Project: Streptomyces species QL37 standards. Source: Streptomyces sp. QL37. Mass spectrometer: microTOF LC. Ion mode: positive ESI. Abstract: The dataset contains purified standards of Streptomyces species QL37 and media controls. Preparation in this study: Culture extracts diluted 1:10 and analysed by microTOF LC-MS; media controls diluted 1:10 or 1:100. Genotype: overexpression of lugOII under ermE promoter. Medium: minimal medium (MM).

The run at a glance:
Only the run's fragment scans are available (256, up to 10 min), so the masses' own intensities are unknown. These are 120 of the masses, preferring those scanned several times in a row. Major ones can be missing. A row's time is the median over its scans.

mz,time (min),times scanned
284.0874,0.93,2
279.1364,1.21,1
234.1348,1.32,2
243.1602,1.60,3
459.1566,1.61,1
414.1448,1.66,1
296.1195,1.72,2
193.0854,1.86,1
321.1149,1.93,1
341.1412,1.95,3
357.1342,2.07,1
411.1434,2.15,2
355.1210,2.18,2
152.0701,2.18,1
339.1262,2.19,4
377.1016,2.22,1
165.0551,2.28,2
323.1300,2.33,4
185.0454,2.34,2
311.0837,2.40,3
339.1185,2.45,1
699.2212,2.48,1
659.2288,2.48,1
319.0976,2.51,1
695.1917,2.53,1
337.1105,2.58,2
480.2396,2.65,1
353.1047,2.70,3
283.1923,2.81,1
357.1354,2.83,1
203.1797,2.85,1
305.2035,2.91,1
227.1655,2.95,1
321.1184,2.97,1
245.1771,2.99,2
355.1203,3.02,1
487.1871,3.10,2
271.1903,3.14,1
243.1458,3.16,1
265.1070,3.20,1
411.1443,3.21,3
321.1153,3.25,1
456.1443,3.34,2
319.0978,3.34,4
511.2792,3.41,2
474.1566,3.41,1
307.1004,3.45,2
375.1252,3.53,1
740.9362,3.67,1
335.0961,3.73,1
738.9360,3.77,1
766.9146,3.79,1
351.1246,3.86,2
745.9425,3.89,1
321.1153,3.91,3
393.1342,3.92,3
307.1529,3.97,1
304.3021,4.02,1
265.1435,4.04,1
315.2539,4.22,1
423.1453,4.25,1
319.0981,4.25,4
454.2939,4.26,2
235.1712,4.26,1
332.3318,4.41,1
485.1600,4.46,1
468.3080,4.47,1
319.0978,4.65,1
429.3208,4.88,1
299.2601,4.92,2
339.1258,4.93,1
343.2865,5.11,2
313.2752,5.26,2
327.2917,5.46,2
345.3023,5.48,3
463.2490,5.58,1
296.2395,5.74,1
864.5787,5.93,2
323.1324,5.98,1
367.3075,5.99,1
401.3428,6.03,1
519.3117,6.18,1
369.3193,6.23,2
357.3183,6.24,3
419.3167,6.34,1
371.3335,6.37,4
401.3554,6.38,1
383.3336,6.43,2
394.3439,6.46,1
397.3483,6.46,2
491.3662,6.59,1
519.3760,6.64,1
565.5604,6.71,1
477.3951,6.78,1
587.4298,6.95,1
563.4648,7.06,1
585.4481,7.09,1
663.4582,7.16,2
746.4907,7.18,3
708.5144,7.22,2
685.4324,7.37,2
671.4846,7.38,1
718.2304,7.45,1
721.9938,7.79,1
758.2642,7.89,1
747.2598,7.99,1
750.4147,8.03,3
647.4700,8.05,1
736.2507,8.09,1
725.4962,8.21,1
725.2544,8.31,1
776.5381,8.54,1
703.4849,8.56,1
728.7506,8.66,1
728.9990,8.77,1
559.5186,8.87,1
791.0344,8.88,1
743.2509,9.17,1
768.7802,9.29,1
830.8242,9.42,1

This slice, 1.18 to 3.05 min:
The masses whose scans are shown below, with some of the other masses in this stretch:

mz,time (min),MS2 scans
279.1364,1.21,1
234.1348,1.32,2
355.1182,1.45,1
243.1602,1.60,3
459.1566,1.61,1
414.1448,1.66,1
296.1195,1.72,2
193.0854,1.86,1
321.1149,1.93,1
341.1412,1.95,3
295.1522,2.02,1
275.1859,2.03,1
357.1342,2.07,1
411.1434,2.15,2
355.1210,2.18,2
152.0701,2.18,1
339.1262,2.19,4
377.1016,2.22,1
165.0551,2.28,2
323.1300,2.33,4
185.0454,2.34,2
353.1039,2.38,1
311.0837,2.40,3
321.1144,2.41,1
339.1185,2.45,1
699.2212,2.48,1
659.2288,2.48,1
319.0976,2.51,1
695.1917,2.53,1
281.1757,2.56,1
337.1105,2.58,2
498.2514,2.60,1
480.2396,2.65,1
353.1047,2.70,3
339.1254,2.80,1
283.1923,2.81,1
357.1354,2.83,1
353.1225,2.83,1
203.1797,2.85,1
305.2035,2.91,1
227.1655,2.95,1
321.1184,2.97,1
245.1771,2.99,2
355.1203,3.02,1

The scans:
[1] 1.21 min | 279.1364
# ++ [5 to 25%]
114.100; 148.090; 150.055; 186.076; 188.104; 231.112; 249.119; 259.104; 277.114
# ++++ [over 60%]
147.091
Ion formula probably C14H19N2O4+.
Annotated peaks:
- 231.112 = C13H15N2O2+
- 186.076 = C8H12NO4+
- 150.055 = C8H8NO2+
- 147.091 = C9H11N2+
Possible structures for C14H18N2O4 [M+H]+ (probability):
- 0.44 alpha-ribazole, Cc1cc2ncn(C3OC(CO)C(O)C3O)c2cc1C
- 0.56 other

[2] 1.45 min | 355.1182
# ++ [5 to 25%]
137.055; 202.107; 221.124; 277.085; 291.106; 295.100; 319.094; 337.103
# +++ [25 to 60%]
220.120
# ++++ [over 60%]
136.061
Composition C20H19O6+; not identified further. This scan alone may not settle the call. Some main peaks are unassigned, so the spectrum may be mixed.

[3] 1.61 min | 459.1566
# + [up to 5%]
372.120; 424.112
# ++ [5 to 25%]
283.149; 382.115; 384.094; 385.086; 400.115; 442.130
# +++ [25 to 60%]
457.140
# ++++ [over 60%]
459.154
Ion formula probably C26H23N2O6+.
Annotated peaks:
- 459.154 = C26H23N2O6+ (precursor)
- 442.130 = C26H20NO6+
- 400.115 = C24H18NO5+
- 385.086 = C22H13N2O5+
- 372.120 = C23H18NO4+
- 283.149 = C22H19+

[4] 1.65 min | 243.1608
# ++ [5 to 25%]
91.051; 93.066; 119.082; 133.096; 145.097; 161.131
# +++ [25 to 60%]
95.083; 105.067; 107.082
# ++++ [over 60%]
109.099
Ion formula probably C13H23O4+. Some main peaks are unassigned, so the spectrum may be mixed.

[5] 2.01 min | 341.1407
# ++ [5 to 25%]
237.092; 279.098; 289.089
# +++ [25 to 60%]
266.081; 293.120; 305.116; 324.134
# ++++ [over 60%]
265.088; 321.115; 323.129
Ion formula probably C20H21O5+. Another ion of the same compound would help confirm this.
Annotated peaks:
- 323.129 = C20H19O4+
- 305.116 = C20H17O3+
- 293.120 = C19H17O3+
- 289.089 = C19H13O3+
- 265.088 = C17H13O3+
- 237.092 = C16H13O2+

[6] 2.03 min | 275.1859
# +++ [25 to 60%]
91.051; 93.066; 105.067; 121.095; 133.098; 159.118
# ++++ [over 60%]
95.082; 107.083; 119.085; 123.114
Unknown.

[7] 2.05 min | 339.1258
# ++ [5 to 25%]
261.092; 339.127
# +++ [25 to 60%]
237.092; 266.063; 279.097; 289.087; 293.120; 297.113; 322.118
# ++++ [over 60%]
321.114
Ion C20H19O5+, likely [M+H]+ of C20H18O5; structure open.
Annotated peaks:
- 321.114 = C20H17O4+
- 297.113 = C18H17O4+
- 293.120 = C19H17O3+
- 289.087 = C19H13O3+
- 261.092 = C18H13O2+
- 237.092 = C16H13O2+
Possible structures for C20H18O5 [M+H]+ (probability):
- 0.04 COc1cccc2c1C1Oc3ccc4c(c3C2O1)C(=O)CC(C)(O)C4
- 0.03 12-deoxo-12-hydroxy-8-O-methyltetrangomycin, COc1cccc2c1C(=O)c1ccc3c(c1C2O)C(=O)CC(C)(O)C3
- 0.03 Donghaecyclinone A, COc1cccc2c1C1Oc3ccc4c(c3C2O1)C(=O)CC(C)C4O
- 0.90 other

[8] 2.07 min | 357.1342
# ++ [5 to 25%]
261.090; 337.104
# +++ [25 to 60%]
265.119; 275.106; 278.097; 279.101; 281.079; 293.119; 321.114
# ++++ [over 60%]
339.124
Ion C20H21O6+, likely [M+H]+ of C20H20O6; structure open.
Annotated peaks:
- 339.124 = C20H19O5+
- 321.114 = C20H17O4+
- 293.119 = C19H17O3+
- 281.079 = C17H13O4+
- 279.101 = C18H15O3+
- 275.106 = C19H15O2+
- 265.119 = C18H17O2+
- 261.090 = C18H13O2+
Possible structures for C20H20O6 [M+H]+ (probability):
- 0.05 COc1cccc2c1C(c1c(O)ccc3c1C(=O)CC(C)(O)C3)OC2O
- 0.05 COc1cccc2c1C(O)C13C=CC4=C(C(=O)CC(C)(O)C4)C1(O3)C2O
- 0.90 other

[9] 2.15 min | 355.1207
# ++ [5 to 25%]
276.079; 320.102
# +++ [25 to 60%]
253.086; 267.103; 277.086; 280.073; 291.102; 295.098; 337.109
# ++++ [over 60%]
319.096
Ion C20H19O6+, likely [M+H]+ of C20H18O6; structure open.
Annotated peaks:
- 337.109 = C20H17O5+
- 319.096 = C20H15O4+
- 295.098 = C18H15O4+
- 291.102 = C19H15O3+
- 277.086 = C18H13O3+
- 267.103 = C17H15O3+
- 253.086 = C16H13O3+

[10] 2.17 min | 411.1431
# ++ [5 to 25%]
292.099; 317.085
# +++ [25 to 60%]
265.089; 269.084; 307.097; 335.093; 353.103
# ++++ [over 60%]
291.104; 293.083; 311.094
Ion C23H23O7+, likely [M+H]+ of C23H22O7; structure open.
Annotated peaks:
- 353.103 = C20H17O6+
- 335.093 = C20H15O5+
- 311.094 = C18H15O5+
- 307.097 = C19H15O4+
- 293.083 = C18H13O4+
- 291.104 = C19H15O3+
- 269.084 = C16H13O4+

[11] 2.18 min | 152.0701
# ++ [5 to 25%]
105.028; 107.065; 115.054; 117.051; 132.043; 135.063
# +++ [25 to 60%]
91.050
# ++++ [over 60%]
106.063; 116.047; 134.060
Ion C8H10NO2+, likely [M+H]+ of C8H9NO2; structure open.

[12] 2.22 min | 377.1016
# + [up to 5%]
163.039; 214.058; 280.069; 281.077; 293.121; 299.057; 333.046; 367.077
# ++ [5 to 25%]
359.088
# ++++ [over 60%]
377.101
Comes out with scan 9, and the two masses fit one molecule, C20H18O6, as [M+H]+ there and [M+Na]+ here. The ion is then C20H18NaO6+.

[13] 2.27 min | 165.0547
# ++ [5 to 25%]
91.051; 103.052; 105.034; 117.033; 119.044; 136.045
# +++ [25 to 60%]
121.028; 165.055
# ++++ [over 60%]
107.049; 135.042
Composition C9H9O3+; not identified further.

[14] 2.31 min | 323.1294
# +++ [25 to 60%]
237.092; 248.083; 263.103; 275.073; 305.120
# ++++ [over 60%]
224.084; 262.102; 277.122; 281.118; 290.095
Ion C20H19O4+, likely [M+H]+ of C20H18O4; structure open.
Annotated peaks:
- 305.120 = C20H17O3+
- 281.118 = C18H17O3+
- 277.122 = C19H17O2+
- 275.073 = C18H11O3+
- 237.092 = C16H13O2+

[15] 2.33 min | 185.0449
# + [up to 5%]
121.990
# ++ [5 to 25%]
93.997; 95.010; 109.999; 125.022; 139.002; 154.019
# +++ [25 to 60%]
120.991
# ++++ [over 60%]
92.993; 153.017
Mass differences fit CH4O to 153.017, C2H6O to 139.002.

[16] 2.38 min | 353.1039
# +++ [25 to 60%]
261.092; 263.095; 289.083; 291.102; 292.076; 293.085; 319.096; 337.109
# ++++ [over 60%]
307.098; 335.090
Ion C20H17O6+, likely [M+H]+ of C20H16O6; structure open.
Annotated peaks:
- 335.090 = C20H15O5+
- 307.098 = C19H15O4+
- 291.102 = C19H15O3+
- 289.083 = C19H13O3+
- 261.092 = C18H13O2+

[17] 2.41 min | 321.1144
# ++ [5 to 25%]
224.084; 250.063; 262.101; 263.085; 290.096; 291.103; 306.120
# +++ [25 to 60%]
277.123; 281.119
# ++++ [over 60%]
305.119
Ion formula probably C20H17O4+. This scan alone may not settle the call.
Annotated peaks:
- 291.103 = C19H15O3+
- 277.123 = C19H17O2+

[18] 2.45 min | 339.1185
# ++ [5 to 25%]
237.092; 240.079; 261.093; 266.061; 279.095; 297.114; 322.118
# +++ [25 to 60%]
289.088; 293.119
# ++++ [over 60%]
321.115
Reads as metal adduct ion.

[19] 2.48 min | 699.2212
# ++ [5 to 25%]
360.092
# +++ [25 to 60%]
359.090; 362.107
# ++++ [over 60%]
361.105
Formula candidates: C31H39O18+, score 0.28.

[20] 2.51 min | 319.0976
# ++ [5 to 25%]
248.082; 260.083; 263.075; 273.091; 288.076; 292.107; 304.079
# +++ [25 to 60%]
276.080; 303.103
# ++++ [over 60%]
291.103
Ion C20H15O4+, likely [M+H]+ of C20H14O4; structure open.
Annotated peaks:
- 291.103 = C19H15O3+
- 273.091 = C19H13O2+

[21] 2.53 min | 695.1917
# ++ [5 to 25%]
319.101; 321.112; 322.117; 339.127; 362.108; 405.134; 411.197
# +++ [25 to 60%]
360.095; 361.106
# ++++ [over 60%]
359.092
Ion formula probably C40H32NaO10+.

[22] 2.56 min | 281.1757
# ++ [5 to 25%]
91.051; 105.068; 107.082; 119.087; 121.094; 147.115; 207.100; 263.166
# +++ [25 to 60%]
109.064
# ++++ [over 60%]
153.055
Ion C16H25O4+, likely [M+H]+ of C16H24O4; structure open.
Annotated peaks:
- 263.166 = C16H23O3+
- 207.100 = C12H15O3+
- 153.055 = C8H9O3+
- 147.115 = C11H15+
- 119.087 = C9H11+
- 109.064 = C7H9O+
- 105.068 = C8H9+
Possible structures for C16H24O4 [M+H]+ (probability):
- 0.15 Myxostiolide, C=C1CC(CCCCCCC)OC2OC(=O)C(OC)=C12
- 0.07 Fusarester D, CCC(CO)CC(C)C=C(C)c1cc(=O)cc(OC)o1
- 0.78 other

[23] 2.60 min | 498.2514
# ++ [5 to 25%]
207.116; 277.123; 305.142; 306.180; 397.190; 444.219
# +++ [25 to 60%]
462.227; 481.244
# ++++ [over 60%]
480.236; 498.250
Mass differences fit H2O to 480.236, 2 H2O to 462.227, 3 H2O to 444.219.

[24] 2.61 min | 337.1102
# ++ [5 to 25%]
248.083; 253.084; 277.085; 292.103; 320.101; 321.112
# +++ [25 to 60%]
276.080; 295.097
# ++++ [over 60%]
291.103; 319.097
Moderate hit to 3-hydroxy-8-methoxy-3-methyl-2,4-dihydrobenzo[a]anthracene-1,7,12-trione, c1ccc2c(c1OC)C(=O)c1ccc3c(c1C2=O)C(=O)CC(C)(O)C3; C20H16O5 as [M+H]+. The formula is firmer than the structure.
Annotated peaks:
- 319.097 = C20H15O4+
- 295.097 = C18H15O4+
- 291.103 = C19H15O3+
- 277.085 = C18H13O3+
- 253.084 = C16H13O3+

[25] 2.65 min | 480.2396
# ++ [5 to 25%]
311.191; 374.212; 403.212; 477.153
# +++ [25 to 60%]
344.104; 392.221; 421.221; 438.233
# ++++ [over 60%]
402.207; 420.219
Mass differences fit C2H4O2 to 420.219.

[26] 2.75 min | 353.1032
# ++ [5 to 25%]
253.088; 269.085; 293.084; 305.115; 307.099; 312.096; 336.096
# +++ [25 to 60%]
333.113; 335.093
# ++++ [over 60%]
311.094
Likely COc1cccc2c1C(=O)c1c(O)cc3c(c1C2=O)C(=O)CC(C)(O)C3 or a close isomer (C20H16O6, [M+H]+).
Annotated peaks:
- 335.093 = C20H15O5+
- 311.094 = C18H15O5+
- 307.099 = C19H15O4+
- 293.084 = C18H13O4+
- 253.088 = C16H13O3+
Possible structures for C20H16O6 [M+H]+ (probability):
- 0.44 COc1cccc2c1C(=O)c1c(O)cc3c(c1C2=O)C(=O)CC(C)(O)C3
- 0.56 other

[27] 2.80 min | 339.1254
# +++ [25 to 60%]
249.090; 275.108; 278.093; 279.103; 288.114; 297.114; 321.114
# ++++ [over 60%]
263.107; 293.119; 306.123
Ion C20H19O5+, likely [M+H]+ of C20H18O5; structure open.
Annotated peaks:
- 321.114 = C20H17O4+
- 297.114 = C18H17O4+
- 293.119 = C19H17O3+
- 279.103 = C18H15O3+
- 275.108 = C19H15O2+
- 263.107 = C18H15O2+
- 249.090 = C17H13O2+

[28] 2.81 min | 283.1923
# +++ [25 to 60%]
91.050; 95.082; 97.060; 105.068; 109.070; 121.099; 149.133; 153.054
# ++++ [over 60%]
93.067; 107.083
Ion C16H27O4+, likely [M+H]+ of C16H26O4; structure open. Some main peaks are unassigned, so the spectrum may be mixed.

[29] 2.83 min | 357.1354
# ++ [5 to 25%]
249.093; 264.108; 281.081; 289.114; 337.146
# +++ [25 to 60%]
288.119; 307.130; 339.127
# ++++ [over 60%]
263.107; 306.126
Ion formula probably C20H21O6+.

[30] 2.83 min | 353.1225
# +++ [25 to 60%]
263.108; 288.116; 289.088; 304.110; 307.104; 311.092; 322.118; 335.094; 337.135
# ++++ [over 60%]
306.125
Not annotated.

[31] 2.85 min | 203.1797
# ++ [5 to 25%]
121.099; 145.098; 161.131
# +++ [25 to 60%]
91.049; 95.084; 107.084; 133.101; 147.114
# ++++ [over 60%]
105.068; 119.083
Mass differences fit C3H6 to 161.131.

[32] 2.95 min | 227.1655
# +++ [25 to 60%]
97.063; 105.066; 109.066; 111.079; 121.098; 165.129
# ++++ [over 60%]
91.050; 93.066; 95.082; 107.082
Ion C13H23O3+, likely [M+H]+ of C13H22O3; structure open. Some main peaks are unassigned, so the spectrum may be mixed.

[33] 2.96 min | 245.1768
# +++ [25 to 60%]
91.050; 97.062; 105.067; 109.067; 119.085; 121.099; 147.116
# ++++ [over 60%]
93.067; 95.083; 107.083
Composition C13H25O4+; not identified further. Another ion of the same compound would help confirm this. Some main peaks are unassigned, so the spectrum may be mixed.

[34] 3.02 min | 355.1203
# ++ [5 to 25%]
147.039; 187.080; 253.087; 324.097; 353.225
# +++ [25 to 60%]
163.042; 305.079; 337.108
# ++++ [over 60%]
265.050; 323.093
Ion C20H19O6+, likely [M+H]+ of C20H18O6; structure open.
Annotated peaks:
- 337.108 = C20H17O5+
- 323.093 = C19H15O5+
- 305.079 = C19H13O4+
- 265.050 = C16H9O4+
- 253.087 = C16H13O3+

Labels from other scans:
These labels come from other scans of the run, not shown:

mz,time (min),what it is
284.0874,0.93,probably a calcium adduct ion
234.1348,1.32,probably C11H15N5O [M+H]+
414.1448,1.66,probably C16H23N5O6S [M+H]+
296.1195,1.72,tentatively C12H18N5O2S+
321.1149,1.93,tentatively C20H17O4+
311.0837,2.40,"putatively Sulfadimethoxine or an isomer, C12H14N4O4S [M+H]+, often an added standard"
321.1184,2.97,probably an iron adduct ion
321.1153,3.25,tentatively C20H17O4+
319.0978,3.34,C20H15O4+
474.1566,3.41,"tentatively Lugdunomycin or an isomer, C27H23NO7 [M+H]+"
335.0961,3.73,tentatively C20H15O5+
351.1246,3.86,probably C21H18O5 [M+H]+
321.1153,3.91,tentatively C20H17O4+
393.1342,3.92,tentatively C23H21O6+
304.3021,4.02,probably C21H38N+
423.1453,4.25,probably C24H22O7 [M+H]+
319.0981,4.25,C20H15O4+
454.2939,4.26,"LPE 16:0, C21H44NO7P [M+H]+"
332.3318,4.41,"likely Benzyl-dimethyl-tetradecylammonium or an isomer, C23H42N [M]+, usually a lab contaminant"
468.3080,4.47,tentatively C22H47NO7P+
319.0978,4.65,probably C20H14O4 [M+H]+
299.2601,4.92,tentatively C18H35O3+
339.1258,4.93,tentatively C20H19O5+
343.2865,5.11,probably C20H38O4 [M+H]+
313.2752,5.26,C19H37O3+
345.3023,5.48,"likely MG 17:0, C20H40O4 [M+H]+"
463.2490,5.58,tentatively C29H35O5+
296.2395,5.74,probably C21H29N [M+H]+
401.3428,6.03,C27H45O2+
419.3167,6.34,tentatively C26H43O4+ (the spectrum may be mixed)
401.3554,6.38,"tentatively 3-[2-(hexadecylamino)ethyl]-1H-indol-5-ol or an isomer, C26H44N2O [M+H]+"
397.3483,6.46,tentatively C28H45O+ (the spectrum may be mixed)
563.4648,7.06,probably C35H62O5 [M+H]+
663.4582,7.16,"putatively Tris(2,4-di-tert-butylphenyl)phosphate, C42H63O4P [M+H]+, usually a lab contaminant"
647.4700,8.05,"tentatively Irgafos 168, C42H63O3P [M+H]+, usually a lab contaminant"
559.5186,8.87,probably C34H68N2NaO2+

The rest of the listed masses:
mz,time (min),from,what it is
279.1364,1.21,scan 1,tentatively C14H19N2O4+
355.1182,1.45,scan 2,probably C20H19O6+ (the spectrum may be mixed)
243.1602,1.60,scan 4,tentatively C13H23O4+ (the spectrum may be mixed)
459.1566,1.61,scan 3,tentatively C26H23N2O6+
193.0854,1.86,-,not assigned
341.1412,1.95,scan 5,tentatively C20H21O5+
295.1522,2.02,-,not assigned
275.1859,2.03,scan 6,not assigned
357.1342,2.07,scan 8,probably C20H20O6 [M+H]+
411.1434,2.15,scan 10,probably C23H22O7 [M+H]+
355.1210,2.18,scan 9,probably C20H18O6 [M+H]+
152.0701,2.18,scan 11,probably C8H9NO2 [M+H]+
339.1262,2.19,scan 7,probably C20H18O5 [M+H]+
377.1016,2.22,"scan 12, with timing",probably [M+Na]+ of the molecule that gives 355.1210 (C20H18O6)
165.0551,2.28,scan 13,probably C9H9O3+
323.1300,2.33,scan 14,probably C20H18O4 [M+H]+
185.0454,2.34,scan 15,not assigned
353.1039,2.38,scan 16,probably C20H16O6 [M+H]+
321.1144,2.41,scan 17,tentatively C20H17O4+
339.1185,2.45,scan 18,probably a metal adduct ion
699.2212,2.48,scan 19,not assigned
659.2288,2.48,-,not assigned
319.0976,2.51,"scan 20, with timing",probably [M+H-H2O]+ of the molecule that gives 337.1105 (C20H16O5)
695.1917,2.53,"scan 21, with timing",probably [2M+Na]+ of the molecule that gives 337.1105 (C20H16O5)
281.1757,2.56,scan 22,probably C16H24O4 [M+H]+
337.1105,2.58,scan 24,"tentatively 3-hydroxy-8-methoxy-3-methyl-2,4-dihydrobenzo[a]anthracene-1,7,12-trione or an isomer, C20H16O5 [M+H]+"
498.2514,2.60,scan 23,not assigned
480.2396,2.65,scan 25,not assigned
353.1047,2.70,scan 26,"likely COc1cccc2c1C(=O)c1c(O)cc3c(c1C2=O)C(=O)CC(C)(O)C3 or an isomer, C20H16O6 [M+H]+"
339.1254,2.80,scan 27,probably C20H18O5 [M+H]+
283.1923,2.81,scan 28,probably C16H26O4 [M+H]+ (the spectrum may be mixed)
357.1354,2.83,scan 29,tentatively C20H21O6+
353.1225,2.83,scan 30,not assigned
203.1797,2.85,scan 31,not assigned
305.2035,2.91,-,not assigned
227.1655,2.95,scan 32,probably C13H22O3 [M+H]+ (the spectrum may be mixed)
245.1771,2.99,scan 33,probably C13H25O4+ (the spectrum may be mixed)
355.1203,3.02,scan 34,probably C20H18O6 [M+H]+
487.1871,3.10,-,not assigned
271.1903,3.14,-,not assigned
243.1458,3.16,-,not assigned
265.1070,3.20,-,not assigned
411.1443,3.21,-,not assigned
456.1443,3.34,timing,probably [M+H-H2O]+ of the molecule that gives 474.1566 (tentatively Lugdunomycin or an isomer)
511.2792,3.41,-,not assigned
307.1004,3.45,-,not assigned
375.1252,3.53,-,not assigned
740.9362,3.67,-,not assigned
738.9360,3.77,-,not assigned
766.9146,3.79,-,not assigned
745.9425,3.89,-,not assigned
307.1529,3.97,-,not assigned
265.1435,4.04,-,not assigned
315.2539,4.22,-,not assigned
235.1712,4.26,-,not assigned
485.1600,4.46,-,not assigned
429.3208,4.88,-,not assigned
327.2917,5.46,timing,probably [M+H-H2O]+ of the molecule that gives 345.3023 (likely MG 17:0)
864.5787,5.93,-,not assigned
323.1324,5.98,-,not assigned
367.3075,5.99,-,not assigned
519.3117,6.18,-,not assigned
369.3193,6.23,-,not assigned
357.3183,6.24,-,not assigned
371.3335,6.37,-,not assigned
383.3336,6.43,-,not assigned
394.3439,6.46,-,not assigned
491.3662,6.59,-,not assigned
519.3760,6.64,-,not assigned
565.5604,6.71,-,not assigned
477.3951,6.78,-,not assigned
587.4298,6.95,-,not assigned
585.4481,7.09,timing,probably [M+Na]+ of the molecule that gives 563.4648 (C35H62O5)
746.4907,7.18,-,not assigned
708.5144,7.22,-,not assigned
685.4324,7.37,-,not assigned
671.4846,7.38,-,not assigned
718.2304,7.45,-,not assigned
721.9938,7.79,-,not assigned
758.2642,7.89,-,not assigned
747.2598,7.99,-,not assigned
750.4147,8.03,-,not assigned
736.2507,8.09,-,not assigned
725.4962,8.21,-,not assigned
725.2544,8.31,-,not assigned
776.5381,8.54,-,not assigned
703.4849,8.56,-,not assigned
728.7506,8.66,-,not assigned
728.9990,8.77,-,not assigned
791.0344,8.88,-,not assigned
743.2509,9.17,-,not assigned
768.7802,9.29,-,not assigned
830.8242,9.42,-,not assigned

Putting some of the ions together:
- At 2.18 min, 2 masses probably come from one molecule, C20H18O6: 355.1210 [M+H]+ and 377.1016 [M+Na]+.
- At 2.58 min, 3 masses probably come from one molecule, tentatively 3-hydroxy-8-methoxy-3-methyl-2,4-dihydrobenzo[a]anthracene-1,7,12-trione or an isomer (C20H16O5): 337.1105 [M+H]+, 319.0976 [M+H-H2O]+ and 695.1917 [2M+Na]+.
- At 3.41 min, 2 masses probably come from one molecule, tentatively Lugdunomycin or an isomer (C27H23NO7): 474.1566 [M+H]+ and 456.1443 [M+H-H2O]+.
- At 5.48 min, 2 masses probably come from one molecule, likely MG 17:0 (C20H40O4): 345.3023 [M+H]+ and 327.2917 [M+H-H2O]+.
- At 7.06 min, 2 masses probably come from one molecule, C35H62O5: 563.4648 [M+H]+ and 585.4481 [M+Na]+.